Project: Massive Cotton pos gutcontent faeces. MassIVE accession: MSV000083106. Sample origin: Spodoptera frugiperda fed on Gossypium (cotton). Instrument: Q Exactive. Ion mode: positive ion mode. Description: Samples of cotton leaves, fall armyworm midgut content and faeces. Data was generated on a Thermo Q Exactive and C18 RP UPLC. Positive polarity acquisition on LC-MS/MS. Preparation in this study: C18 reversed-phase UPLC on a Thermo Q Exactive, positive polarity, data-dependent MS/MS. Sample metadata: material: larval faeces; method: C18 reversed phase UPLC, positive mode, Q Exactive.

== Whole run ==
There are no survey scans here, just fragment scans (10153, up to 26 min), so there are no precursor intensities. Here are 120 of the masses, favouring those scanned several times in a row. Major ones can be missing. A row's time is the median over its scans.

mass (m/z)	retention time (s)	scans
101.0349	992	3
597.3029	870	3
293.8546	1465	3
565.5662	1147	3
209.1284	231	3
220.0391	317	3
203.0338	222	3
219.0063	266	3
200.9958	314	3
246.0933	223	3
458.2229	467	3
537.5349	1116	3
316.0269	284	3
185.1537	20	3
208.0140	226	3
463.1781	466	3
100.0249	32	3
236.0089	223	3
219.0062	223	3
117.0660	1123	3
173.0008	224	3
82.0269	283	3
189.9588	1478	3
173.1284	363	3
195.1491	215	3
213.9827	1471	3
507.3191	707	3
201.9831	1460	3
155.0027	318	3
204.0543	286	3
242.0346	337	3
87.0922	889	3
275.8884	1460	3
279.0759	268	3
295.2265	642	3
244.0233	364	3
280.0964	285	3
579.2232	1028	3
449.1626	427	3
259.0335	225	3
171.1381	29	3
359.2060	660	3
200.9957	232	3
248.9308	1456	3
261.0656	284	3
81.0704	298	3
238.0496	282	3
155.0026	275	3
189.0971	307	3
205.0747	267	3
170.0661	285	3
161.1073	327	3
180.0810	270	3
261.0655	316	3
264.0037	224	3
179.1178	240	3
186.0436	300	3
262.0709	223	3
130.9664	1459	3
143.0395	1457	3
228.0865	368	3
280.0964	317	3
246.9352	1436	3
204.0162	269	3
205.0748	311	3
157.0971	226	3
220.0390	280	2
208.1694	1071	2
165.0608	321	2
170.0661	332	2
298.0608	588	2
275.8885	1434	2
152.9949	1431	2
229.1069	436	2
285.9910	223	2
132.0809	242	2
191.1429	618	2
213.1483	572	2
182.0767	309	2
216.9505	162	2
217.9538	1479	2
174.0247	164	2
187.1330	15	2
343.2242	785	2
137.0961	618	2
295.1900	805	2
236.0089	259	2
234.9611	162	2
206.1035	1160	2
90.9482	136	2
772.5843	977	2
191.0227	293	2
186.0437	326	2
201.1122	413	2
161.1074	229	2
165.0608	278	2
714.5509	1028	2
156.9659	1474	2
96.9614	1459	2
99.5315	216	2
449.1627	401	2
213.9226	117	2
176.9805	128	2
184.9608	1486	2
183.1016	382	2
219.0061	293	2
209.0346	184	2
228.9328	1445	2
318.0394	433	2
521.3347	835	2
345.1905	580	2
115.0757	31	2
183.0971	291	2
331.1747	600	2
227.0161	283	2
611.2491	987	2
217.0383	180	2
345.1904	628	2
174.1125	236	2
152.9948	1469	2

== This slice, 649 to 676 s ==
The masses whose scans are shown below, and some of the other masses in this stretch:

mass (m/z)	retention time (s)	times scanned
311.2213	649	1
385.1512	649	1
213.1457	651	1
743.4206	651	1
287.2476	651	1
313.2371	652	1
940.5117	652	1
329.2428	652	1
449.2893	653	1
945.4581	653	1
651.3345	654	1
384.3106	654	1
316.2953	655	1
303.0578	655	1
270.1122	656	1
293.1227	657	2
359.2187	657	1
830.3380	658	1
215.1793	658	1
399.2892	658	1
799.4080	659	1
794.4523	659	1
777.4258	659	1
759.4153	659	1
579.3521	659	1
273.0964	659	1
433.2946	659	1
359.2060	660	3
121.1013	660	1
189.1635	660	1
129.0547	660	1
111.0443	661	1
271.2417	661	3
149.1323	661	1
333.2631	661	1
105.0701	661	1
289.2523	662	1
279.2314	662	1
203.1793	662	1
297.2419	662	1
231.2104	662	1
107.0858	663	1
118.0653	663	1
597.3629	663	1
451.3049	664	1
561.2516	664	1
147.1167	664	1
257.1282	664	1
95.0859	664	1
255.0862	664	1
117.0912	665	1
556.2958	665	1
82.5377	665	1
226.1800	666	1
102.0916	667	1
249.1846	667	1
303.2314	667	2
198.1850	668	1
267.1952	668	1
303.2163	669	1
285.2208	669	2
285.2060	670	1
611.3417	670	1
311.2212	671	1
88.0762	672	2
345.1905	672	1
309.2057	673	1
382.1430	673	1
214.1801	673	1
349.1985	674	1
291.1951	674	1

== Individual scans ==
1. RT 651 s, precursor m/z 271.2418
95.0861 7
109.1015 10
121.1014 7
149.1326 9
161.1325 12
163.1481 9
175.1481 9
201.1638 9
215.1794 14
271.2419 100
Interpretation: The ion is C20H31+. Estimated probability 1.00.
Assigned peaks: m/z 95.0861 C7H11+; m/z 109.1015 C8H13+; m/z 121.1014 C9H13+; m/z 149.1326 C11H17+; m/z 161.1325 C12H17+; m/z 163.1481 C12H19+; m/z 175.1481 C13H19+ loss of C7H12; m/z 201.1638 C15H21+ loss of C5H10; m/z 215.1794 C16H23+ loss of C4H8; m/z 271.2419 C20H31+ (precursor)

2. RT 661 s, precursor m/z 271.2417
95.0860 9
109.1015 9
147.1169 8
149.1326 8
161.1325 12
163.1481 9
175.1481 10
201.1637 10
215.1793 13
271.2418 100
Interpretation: The ion is C20H31+. Estimated probability 1.00.
Assigned peaks: m/z 95.0860 C7H11+; m/z 109.1015 C8H13+; m/z 147.1169 C11H15+; m/z 149.1326 C11H17+; m/z 161.1325 C12H17+; m/z 163.1481 C12H19+; m/z 175.1481 C13H19+ loss of C7H12; m/z 201.1637 C15H21+ loss of C5H10; m/z 215.1793 C16H23+ loss of C4H8; m/z 271.2418 C20H31+ (precursor)

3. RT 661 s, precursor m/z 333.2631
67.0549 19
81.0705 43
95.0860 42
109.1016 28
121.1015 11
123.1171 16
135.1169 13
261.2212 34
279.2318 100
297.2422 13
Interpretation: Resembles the [M+H]+ spectrum of 13,14-dihydro Prostaglandin F1-alpha (CCCCCC(O)CCC1C(O)CC(O)C1CCCCCCC(=O)O, m/z 359.2792); the precursor differs by -C2H2. That gives C18H36O5 ([M+H]+). Reads as C2H2 fewer. Treat the relationship as a lead only.
Assigned peaks: m/z 67.0549 C5H7+; m/z 81.0705 C6H9+; m/z 95.0860 C7H11+; m/z 109.1016 C8H13+; m/z 121.1015 C9H13+; m/z 123.1171 C9H15+; m/z 135.1169 C10H15+; m/z 261.2212 C18H29O+; m/z 279.2318 C18H31O2+ loss of 3 H2O; m/z 297.2422 C18H33O3+ loss of 2 H2O

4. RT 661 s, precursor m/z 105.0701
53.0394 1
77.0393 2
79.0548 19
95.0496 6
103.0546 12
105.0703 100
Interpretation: The ion is C8H9+. Estimated probability 1.00.
Assigned peaks: m/z 53.0394 C4H5+ loss of C4H4; m/z 77.0393 C6H5+ loss of C2H4; m/z 79.0548 C6H7+ loss of C2H2; m/z 105.0703 C8H9+ (precursor)

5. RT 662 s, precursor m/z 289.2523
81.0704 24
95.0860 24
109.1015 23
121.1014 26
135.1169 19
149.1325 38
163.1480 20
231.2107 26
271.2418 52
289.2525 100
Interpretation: The ion is C20H33O+. Estimated probability 1.00. Class: Prenol lipids.
Assigned peaks: m/z 81.0704 C6H9+; m/z 95.0860 C7H11+; m/z 109.1015 C8H13+; m/z 121.1014 C9H13+; m/z 135.1169 C10H15+; m/z 149.1325 C11H17+; m/z 163.1480 C12H19+; m/z 231.2107 C17H27+ loss of C3H6O; m/z 271.2418 C20H31+ loss of H2O; m/z 289.2525 C20H33O+ (precursor)

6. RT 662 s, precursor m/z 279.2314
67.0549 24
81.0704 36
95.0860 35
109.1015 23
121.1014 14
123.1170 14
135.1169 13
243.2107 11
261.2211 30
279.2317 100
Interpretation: The ion is C18H31O2+. Estimated probability 1.00. Class: Fatty Acyls.
Assigned peaks: m/z 67.0549 C5H7+; m/z 81.0704 C6H9+; m/z 95.0860 C7H11+; m/z 109.1015 C8H13+; m/z 121.1014 C9H13+; m/z 123.1170 C9H15+; m/z 135.1169 C10H15+; m/z 243.2107 C18H27+ loss of 2 H2O; m/z 261.2211 C18H29O+ loss of H2O; m/z 279.2317 C18H31O2+ (precursor)

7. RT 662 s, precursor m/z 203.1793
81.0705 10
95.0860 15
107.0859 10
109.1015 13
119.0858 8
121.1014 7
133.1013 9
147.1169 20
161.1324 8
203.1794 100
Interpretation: The ion is C15H23+. Estimated probability 1.00.
Assigned peaks: m/z 81.0705 C6H9+; m/z 95.0860 C7H11+; m/z 107.0859 C8H11+ loss of C7H12; m/z 109.1015 C8H13+ loss of C7H10; m/z 119.0858 C9H11+ loss of C6H12; m/z 121.1014 C9H13+ loss of C6H10; m/z 133.1013 C10H13+ loss of C5H10; m/z 147.1169 C11H15+ loss of C4H8; m/z 161.1324 C12H17+ loss of C3H6; m/z 203.1794 C15H23+ (precursor)

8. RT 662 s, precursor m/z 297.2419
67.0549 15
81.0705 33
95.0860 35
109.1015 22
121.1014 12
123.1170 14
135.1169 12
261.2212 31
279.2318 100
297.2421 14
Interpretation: Elutes with scan 3, and together they fit one molecule, C18H36O5, as [M+H]+ there and [M+H-2H2O]+ here. The ion is then C18H33O3+.
Assigned peaks: m/z 67.0549 C5H7+; m/z 81.0705 C6H9+; m/z 95.0860 C7H11+; m/z 109.1015 C8H13+; m/z 121.1014 C9H13+; m/z 123.1170 C9H15+; m/z 135.1169 C10H15+; m/z 261.2212 C18H29O+ loss of 2 H2O; m/z 279.2318 C18H31O2+ loss of H2O; m/z 297.2421 C18H33O3+ (precursor)

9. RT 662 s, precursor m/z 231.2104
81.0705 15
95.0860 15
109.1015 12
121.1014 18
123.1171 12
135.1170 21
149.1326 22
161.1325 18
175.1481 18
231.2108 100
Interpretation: The ion is C17H27+. Estimated probability 1.00.
Assigned peaks: m/z 81.0705 C6H9+; m/z 95.0860 C7H11+; m/z 109.1015 C8H13+; m/z 121.1014 C9H13+; m/z 123.1171 C9H15+; m/z 135.1170 C10H15+ loss of C7H12; m/z 149.1326 C11H17+ loss of C6H10; m/z 161.1325 C12H17+ loss of C5H10; m/z 175.1481 C13H19+ loss of C4H8; m/z 231.2108 C17H27+ (precursor)

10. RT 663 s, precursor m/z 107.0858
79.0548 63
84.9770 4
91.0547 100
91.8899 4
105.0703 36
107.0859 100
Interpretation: The ion is C8H11+. May be an in-source fragment. Estimated probability 1.00.
Assigned peaks: m/z 79.0548 C6H7+ loss of C2H4; m/z 91.0547 C7H7+ loss of CH4; m/z 107.0859 C8H11+ (precursor)

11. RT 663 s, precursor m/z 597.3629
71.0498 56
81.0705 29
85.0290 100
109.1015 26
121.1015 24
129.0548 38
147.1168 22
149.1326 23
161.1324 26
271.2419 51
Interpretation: The ion is C32H53O10+. Estimated probability 1.00. Class: Prenol lipids.
Assigned peaks: m/z 71.0498 C4H7O+; m/z 81.0705 C6H9+; m/z 85.0290 C4H5O2+; m/z 109.1015 C8H13+; m/z 121.1015 C9H13+; m/z 129.0548 C6H9O3+; m/z 147.1168 C11H15+; m/z 149.1326 C11H17+; m/z 161.1324 C12H17+; m/z 271.2419 C20H31+

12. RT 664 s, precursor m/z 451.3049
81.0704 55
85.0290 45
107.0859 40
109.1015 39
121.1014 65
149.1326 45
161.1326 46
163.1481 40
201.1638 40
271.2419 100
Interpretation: Tentative composition C26H43O6+. Estimated probability 0.80.
Assigned peaks: m/z 81.0704 C6H9+; m/z 85.0290 C4H5O2+; m/z 107.0859 C8H11+; m/z 109.1015 C8H13+; m/z 121.1014 C9H13+; m/z 149.1326 C11H17+; m/z 161.1326 C12H17+; m/z 163.1481 C12H19+; m/z 201.1638 C15H21+; m/z 271.2419 C20H31+

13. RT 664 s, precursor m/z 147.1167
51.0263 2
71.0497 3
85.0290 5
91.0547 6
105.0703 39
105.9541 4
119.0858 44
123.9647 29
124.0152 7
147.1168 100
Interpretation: Tentative composition C11H15+. Estimated probability 0.89.
Assigned peaks: m/z 91.0547 C7H7+ loss of C4H8; m/z 105.0703 C8H9+ loss of C3H6; m/z 119.0858 C9H11+ loss of C2H4; m/z 147.1168 C11H15+ (precursor)

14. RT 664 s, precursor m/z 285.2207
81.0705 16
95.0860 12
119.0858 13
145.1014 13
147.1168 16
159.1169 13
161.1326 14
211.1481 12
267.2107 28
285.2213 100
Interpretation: The ion is C20H29O+. Estimated probability 1.00.
Assigned peaks: m/z 81.0705 C6H9+; m/z 95.0860 C7H11+; m/z 119.0858 C9H11+; m/z 145.1014 C11H13+; m/z 147.1168 C11H15+; m/z 159.1169 C12H15+; m/z 161.1326 C12H17+; m/z 211.1481 C16H19+ loss of C4H10O; m/z 267.2107 C20H27+ loss of H2O; m/z 285.2213 C20H29O+ (precursor)

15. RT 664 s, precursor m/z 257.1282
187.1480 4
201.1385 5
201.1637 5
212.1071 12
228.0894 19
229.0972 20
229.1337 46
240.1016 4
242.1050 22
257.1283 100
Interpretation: The ion is C15H17N2O2+. Estimated probability 1.00.
Assigned peaks: m/z 201.1385 C13H17N2+ loss of C2O2; m/z 212.1071 C14H14NO+ loss of CH3NO; m/z 228.0894 C13H12N2O2+•; m/z 229.0972 C13H13N2O2+ loss of C2H4; m/z 229.1337 C14H17N2O+ loss of CO; m/z 240.1016 C15H14NO2+ loss of NH3; m/z 242.1050 C14H14N2O2+•; m/z 257.1283 C15H17N2O2+ (precursor)

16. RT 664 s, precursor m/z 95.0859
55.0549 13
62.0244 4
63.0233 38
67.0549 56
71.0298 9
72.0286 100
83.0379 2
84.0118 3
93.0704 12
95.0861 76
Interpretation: Tentative composition C7H11+. A better scan would help confirm this.

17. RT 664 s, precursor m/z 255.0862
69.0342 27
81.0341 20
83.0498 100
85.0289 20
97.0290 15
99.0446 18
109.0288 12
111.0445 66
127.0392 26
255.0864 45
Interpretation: The ion is C12H15O6+. Estimated probability 0.96.
Assigned peaks: m/z 69.0342 C4H5O+; m/z 81.0341 C5H5O+; m/z 83.0498 C5H7O+; m/z 85.0289 C4H5O2+; m/z 97.0290 C5H5O2+; m/z 99.0446 C5H7O2+; m/z 109.0288 C6H5O2+; m/z 111.0445 C6H7O2+; m/z 127.0392 C6H7O3+; m/z 255.0864 C12H15O6+ (precursor)

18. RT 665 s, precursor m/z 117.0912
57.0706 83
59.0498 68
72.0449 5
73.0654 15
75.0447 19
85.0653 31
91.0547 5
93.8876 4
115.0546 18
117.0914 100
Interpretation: The ion is C6H13O2+. Estimated probability 1.00.
Assigned peaks: m/z 57.0706 C4H9+ loss of C2H4O2; m/z 59.0498 C3H7O+ loss of C3H6O; m/z 73.0654 C4H9O+ loss of C2H4O; m/z 75.0447 C3H7O2+ loss of C3H6; m/z 85.0653 C5H9O+ loss of CH4O; m/z 117.0914 C6H13O2+ (precursor)

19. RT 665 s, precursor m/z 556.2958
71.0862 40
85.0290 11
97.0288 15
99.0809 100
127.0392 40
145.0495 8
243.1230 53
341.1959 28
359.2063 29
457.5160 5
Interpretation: C24H46NO13+; most likely C24H42O13 as [M+NH4]+. No structure assigned. Estimated probability 0.96. Class: Saccharolipids.
Assigned peaks: m/z 71.0862 C5H11+; m/z 85.0290 C4H5O2+; m/z 97.0288 C5H5O2+; m/z 99.0809 C6H11O+; m/z 127.0392 C6H7O3+; m/z 145.0495 C6H9O4+; m/z 243.1230 C12H19O5+; m/z 359.2063 C18H31O7+
Candidates for C24H42O13 [M+NH4]+, with the chance of each: 8% CCC(C)CC(=O)OC1C(CO)OC(OC2(CO)OC(CO)C(O)C2O)C(OC(=O)CC(C)CC)C1O; 4% CCCCCC(=O)OC1C(O)OC(COC2OC(CO)C(OC(=O)CCCCC)C(O)C2O)C(O)C1O; 4% CCCCCC(=O)OCC1OC(OC2OC(COC(=O)CCCCC)C(O)C(O)C2O)C(O)C(O)C1O; 3% CCCCCC(=O)OC1C(O)C(O)OC(COC2OC(CO)C(O)C(OC(=O)CCCCC)C2O)C1O; 81% not listed

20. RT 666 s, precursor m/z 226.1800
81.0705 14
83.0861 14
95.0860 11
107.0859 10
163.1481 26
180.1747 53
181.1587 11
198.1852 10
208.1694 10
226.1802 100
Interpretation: The ion is C13H24NO2+. Estimated probability 1.00.
Assigned peaks: m/z 81.0705 C6H9+; m/z 83.0861 C6H11+; m/z 95.0860 C7H11+; m/z 107.0859 C8H11+; m/z 163.1481 C12H19+ loss of CH5NO2; m/z 180.1747 C12H22N+ loss of CH2O2; m/z 181.1587 C12H21O+ loss of CH3NO; m/z 198.1852 C12H24NO+ loss of CO; m/z 208.1694 C13H22NO+ loss of H2O; m/z 226.1802 C13H24NO2+ (precursor)
Candidates, with the chance of each: 9% 13-amino-13-oxotridecanoic acid, NC(=O)CCCCCCCCCCCC(=O)O as [M+H-H2O]+ (in silico); 3% azacyclotetradecane-2,14-dione, O=C1CCCCCCCCCCCC(=O)N1 as [M+H]+; 3% 12-(methylamino)-12-oxododecanoic acid, CNC(=O)CCCCCCCCCCC(=O)O as [M+H-H2O]+; 85% not listed

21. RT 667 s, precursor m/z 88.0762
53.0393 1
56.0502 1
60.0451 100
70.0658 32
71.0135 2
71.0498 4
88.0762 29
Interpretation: C4H10NO+; most likely C4H9NO as [M+H]+. No structure assigned. Estimated probability 0.90.
Assigned peaks: m/z 60.0451 C2H6NO+ loss of C2H4; m/z 70.0658 C4H8N+ loss of H2O; m/z 71.0498 C4H7O+ loss of NH3; m/z 88.0762 C4H10NO+ (precursor)
Candidates for C4H9NO [M+H]+, with the chance of each: 43% N-ethylacetamide, CCNC(C)=O; 6% 3-methylazetidin-2-ol, CC1CNC1O; 6% 1-methylazetidin-2-ol, CN1CCC1O; 4% 2-methylazetidin-2-ol, CC1(O)CCN1; 41% not listed

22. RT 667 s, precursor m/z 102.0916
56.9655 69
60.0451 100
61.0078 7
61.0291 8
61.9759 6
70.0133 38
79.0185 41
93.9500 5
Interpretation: Tentative composition C5H12NO+. This ion alone may not settle the call. Much of the strong signal is not assigned to this ion.

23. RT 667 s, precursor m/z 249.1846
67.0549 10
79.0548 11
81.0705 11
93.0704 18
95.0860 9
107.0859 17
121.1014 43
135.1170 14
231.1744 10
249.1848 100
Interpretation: The ion is C16H25O2+. Estimated probability 1.00.
Assigned peaks: m/z 67.0549 C5H7+; m/z 79.0548 C6H7+; m/z 81.0705 C6H9+; m/z 93.0704 C7H9+; m/z 95.0860 C7H11+; m/z 107.0859 C8H11+; m/z 121.1014 C9H13+; m/z 135.1170 C10H15+; m/z 231.1744 C16H23O+ loss of H2O; m/z 249.1848 C16H25O2+ (precursor)

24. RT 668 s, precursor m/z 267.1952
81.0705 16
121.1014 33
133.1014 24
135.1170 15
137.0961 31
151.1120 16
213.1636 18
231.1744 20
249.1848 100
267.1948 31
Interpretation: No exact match. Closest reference: FA 18:2;O3 ([M+H-2H2O]+ 293.2111), shifted by -26.0157 (-C2H2). That gives C16H27O3+. The scaffold is a hypothesis.
Assigned peaks: m/z 81.0705 C6H9+; m/z 121.1014 C9H13+; m/z 133.1014 C10H13+; m/z 135.1170 C10H15+; m/z 137.0961 C9H13O+; m/z 151.1120 C10H15O+; m/z 213.1636 C16H21+ loss of 3 H2O; m/z 231.1744 C16H23O+ loss of 2 H2O; m/z 249.1848 C16H25O2+ loss of H2O; m/z 267.1948 C16H27O3+ (precursor)

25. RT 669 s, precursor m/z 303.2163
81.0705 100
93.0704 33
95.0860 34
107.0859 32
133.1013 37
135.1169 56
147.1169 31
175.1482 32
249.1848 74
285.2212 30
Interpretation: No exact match. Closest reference: Lagochilin, CC1CCC2C(C)(CO)C(O)CCC2(C)C12CCC(CO)(CCO)O2 ([M+H]+ 357.2636), shifted by -54.0470 (-C4H6). Formula C16H30O5, [M+H]+. The scaffold is a hypothesis.
Assigned peaks: m/z 81.0705 C6H9+; m/z 93.0704 C7H9+; m/z 95.0860 C7H11+; m/z 107.0859 C8H11+; m/z 133.1013 C10H13+; m/z 135.1169 C10H15+; m/z 147.1169 C11H15+; m/z 175.1482 C13H19+; m/z 249.1848 C16H25O2+ loss of 3 H2O

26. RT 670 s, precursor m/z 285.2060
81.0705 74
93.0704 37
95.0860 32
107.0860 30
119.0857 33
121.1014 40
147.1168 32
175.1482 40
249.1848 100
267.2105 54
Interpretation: Comes out with scan 25, and together they fit one molecule, C16H30O5, as [M+H]+ there and [M+H-H2O]+ here. The ion is then C16H29O4+.
Assigned peaks: m/z 81.0705 C6H9+; m/z 93.0704 C7H9+; m/z 95.0860 C7H11+; m/z 107.0860 C8H11+; m/z 119.0857 C9H11+; m/z 121.1014 C9H13+; m/z 147.1168 C11H15+; m/z 175.1482 C13H19+; m/z 249.1848 C16H25O2+ loss of 2 H2O

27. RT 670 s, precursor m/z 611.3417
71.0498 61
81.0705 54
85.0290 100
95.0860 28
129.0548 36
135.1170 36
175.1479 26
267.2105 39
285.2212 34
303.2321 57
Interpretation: The ion is C32H51O11+. Estimated probability 1.00. Class: Prenol lipids.
Assigned peaks: m/z 71.0498 C4H7O+; m/z 81.0705 C6H9+; m/z 85.0290 C4H5O2+; m/z 95.0860 C7H11+; m/z 129.0548 C6H9O3+; m/z 135.1170 C10H15+; m/z 175.1479 C13H19+; m/z 267.2105 C20H27+; m/z 285.2212 C20H29O+; m/z 303.2321 C20H31O2+

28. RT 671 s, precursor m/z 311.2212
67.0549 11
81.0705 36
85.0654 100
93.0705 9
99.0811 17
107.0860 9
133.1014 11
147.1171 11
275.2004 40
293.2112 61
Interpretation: The ion is C18H31O4+. Estimated probability 1.00.
Assigned peaks: m/z 67.0549 C5H7+; m/z 81.0705 C6H9+; m/z 85.0654 C5H9O+; m/z 93.0705 C7H9+; m/z 99.0811 C6H11O+; m/z 107.0860 C8H11+; m/z 133.1014 C10H13+; m/z 147.1171 C11H15+; m/z 275.2004 C18H27O2+ loss of 2 H2O; m/z 293.2112 C18H29O3+ loss of H2O

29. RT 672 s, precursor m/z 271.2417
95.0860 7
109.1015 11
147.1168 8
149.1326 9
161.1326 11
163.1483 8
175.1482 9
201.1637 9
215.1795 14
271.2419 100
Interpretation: The ion is C20H31+. Estimated probability 1.00.
Assigned peaks: m/z 95.0860 C7H11+; m/z 109.1015 C8H13+; m/z 147.1168 C11H15+; m/z 149.1326 C11H17+; m/z 161.1326 C12H17+; m/z 163.1483 C12H19+; m/z 175.1482 C13H19+ loss of C7H12; m/z 201.1637 C15H21+ loss of C5H10; m/z 215.1795 C16H23+ loss of C4H8; m/z 271.2419 C20H31+ (precursor)

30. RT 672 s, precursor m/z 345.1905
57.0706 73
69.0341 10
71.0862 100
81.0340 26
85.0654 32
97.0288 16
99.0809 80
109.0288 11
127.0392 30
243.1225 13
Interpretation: The ion is C17H29O7+. Estimated probability 0.96.
Assigned peaks: m/z 57.0706 C4H9+; m/z 69.0341 C4H5O+; m/z 71.0862 C5H11+; m/z 81.0340 C5H5O+; m/z 85.0654 C5H9O+; m/z 97.0288 C5H5O2+; m/z 99.0809 C6H11O+; m/z 109.0288 C6H5O2+; m/z 127.0392 C6H7O3+; m/z 243.1225 C12H19O5+

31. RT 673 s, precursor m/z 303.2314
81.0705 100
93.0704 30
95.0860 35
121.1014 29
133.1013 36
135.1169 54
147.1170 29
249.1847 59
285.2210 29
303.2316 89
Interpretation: The ion is C20H31O2+. Estimated probability 1.00.
Assigned peaks: m/z 81.0705 C6H9+; m/z 93.0704 C7H9+; m/z 95.0860 C7H11+; m/z 121.1014 C9H13+; m/z 133.1013 C10H13+; m/z 135.1169 C10H15+; m/z 147.1170 C11H15+; m/z 249.1847 C16H25O2+ loss of C4H6; m/z 303.2316 C20H31O2+ (precursor)

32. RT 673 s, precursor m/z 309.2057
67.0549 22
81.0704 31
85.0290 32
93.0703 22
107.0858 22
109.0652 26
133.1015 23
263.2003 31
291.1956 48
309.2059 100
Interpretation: The ion is C18H29O4+. Estimated probability 0.99.
Assigned peaks: m/z 67.0549 C5H7+; m/z 81.0704 C6H9+; m/z 85.0290 C4H5O2+; m/z 93.0703 C7H9+; m/z 107.0858 C8H11+; m/z 109.0652 C7H9O+; m/z 133.1015 C10H13+; m/z 263.2003 C17H27O2+ loss of CH2O2; m/z 291.1956 C18H27O3+ loss of H2O; m/z 309.2059 C18H29O4+ (precursor)

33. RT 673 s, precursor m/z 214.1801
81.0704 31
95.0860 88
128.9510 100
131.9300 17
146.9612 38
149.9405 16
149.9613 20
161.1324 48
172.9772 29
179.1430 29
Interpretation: The ion is C12H24NO2+. Estimated probability 1.00.
Assigned peaks: m/z 81.0704 C6H9+; m/z 95.0860 C7H11+; m/z 161.1324 C12H17+ loss of 2 H2O + NH3; m/z 179.1430 C12H19O+ loss of H2O + NH3

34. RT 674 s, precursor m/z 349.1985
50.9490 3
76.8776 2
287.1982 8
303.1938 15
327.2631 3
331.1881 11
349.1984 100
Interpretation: C18H30NaO5+; most likely C18H30O5 as [M+Na]+. No structure assigned. Estimated probability 0.94.
Assigned peaks: m/z 287.1982 C17H28NaO2+ loss of CH2O3; m/z 303.1938 C17H28NaO3+ loss of CH2O2; m/z 331.1881 C18H28NaO4+ loss of H2O; m/z 349.1984 C18H30NaO5+ (precursor)

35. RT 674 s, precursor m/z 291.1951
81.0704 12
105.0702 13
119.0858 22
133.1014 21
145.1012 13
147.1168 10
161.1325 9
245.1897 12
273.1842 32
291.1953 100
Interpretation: The ion is C18H27O3+. Estimated probability 1.00.
Assigned peaks: m/z 81.0704 C6H9+; m/z 105.0702 C8H9+; m/z 119.0858 C9H11+; m/z 133.1014 C10H13+; m/z 145.1012 C11H13+; m/z 147.1168 C11H15+; m/z 161.1325 C12H17+; m/z 245.1897 C17H25O+ loss of CH2O2; m/z 291.1953 C18H27O3+ (precursor)

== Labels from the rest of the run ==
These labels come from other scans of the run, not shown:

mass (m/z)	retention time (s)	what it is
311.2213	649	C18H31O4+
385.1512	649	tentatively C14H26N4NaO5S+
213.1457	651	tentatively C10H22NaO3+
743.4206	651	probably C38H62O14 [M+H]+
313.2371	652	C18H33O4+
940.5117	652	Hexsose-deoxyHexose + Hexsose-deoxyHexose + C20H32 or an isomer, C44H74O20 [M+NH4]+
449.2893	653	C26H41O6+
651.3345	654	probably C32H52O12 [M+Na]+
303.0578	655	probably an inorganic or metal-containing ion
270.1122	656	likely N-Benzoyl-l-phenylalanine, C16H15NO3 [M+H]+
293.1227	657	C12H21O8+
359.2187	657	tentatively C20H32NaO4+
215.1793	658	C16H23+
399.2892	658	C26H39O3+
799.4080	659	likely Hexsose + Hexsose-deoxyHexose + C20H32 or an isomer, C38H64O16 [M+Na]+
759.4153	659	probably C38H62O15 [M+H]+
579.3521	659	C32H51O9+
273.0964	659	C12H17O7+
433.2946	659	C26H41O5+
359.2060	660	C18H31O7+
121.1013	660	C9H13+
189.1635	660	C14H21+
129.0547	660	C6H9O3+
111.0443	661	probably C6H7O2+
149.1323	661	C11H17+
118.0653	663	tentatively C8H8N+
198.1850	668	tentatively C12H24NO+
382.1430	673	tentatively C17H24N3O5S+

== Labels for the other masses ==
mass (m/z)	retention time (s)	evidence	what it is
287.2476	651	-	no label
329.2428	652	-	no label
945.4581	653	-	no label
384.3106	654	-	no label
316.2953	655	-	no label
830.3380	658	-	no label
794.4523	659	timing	probably [M+NH4]+ of the molecule that gives 799.4080 (likely Hexsose + Hexsose-deoxyHexose + C20H32 or an isomer)
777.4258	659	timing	probably [M+H]+ of the molecule that gives 799.4080 (likely Hexsose + Hexsose-deoxyHexose + C20H32 or an isomer)
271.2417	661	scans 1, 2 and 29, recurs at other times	C20H31+ (perhaps background, or a peak's tail)
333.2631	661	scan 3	probably C18H36O5 [M+H]+
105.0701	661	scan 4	C8H9+
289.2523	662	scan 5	C20H33O+
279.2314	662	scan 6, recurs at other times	C18H31O2+ (perhaps background, or a peak's tail)
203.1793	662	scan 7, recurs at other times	C15H23+ (perhaps background, or a peak's tail)
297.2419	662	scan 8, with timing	probably [M+H-2H2O]+ of the molecule that gives 333.2631 (C18H36O5)
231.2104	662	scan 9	C17H27+
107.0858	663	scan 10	C8H11+
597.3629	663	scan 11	C32H53O10+
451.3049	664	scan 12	tentatively C26H43O6+
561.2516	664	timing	probably [M+Na]+ of the molecule that gives 556.2958 (C24H42O13)
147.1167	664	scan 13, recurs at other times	tentatively C11H15+ (perhaps background, or a peak's tail)
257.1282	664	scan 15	C15H17N2O2+
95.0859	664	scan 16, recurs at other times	tentatively C7H11+ (perhaps background, or a peak's tail)
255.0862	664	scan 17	C12H15O6+
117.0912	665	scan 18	C6H13O2+
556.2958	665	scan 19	probably C24H42O13 [M+NH4]+
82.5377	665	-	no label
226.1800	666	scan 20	C13H24NO2+
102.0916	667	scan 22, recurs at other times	tentatively C5H12NO+ (the spectrum may be mixed) (perhaps background, or a peak's tail)
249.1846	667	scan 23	C16H25O2+
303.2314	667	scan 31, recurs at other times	C20H31O2+ (perhaps background, or a peak's tail)
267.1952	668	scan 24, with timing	probably [M+H-2H2O]+ of the molecule that gives 303.2163 (C16H30O5)
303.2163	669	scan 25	probably C16H30O5 [M+H]+
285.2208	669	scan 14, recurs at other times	C20H29O+ (perhaps background, or a peak's tail)
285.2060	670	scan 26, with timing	probably [M+H-H2O]+ of the molecule that gives 303.2163 (C16H30O5)
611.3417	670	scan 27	C32H51O11+
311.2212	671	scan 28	C18H31O4+
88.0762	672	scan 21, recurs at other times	probably C4H9NO [M+H]+ (perhaps background, or a peak's tail)
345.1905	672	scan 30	C17H29O7+
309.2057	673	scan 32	C18H29O4+
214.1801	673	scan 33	C12H24NO2+
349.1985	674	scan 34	probably C18H30O5 [M+Na]+
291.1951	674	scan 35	C18H27O3+

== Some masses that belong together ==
- At 659 s, 3 masses probably come from one molecule, likely Hexsose + Hexsose-deoxyHexose + C20H32 or an isomer (C38H64O16): 799.4080 [M+Na]+, 777.4258 [M+H]+ and 794.4523 [M+NH4]+.
- At 661 s, 2 masses probably come from one molecule, C18H36O5: 333.2631 [M+H]+ and 297.2419 [M+H-2H2O]+.
- At 665 s, 2 masses probably come from one molecule, C24H42O13: 556.2958 [M+NH4]+ and 561.2516 [M+Na]+.
- At 669 s, 3 masses probably come from one molecule, C16H30O5: 303.2163 [M+H]+, 285.2060 [M+H-H2O]+ and 267.1952 [M+H-2H2O]+.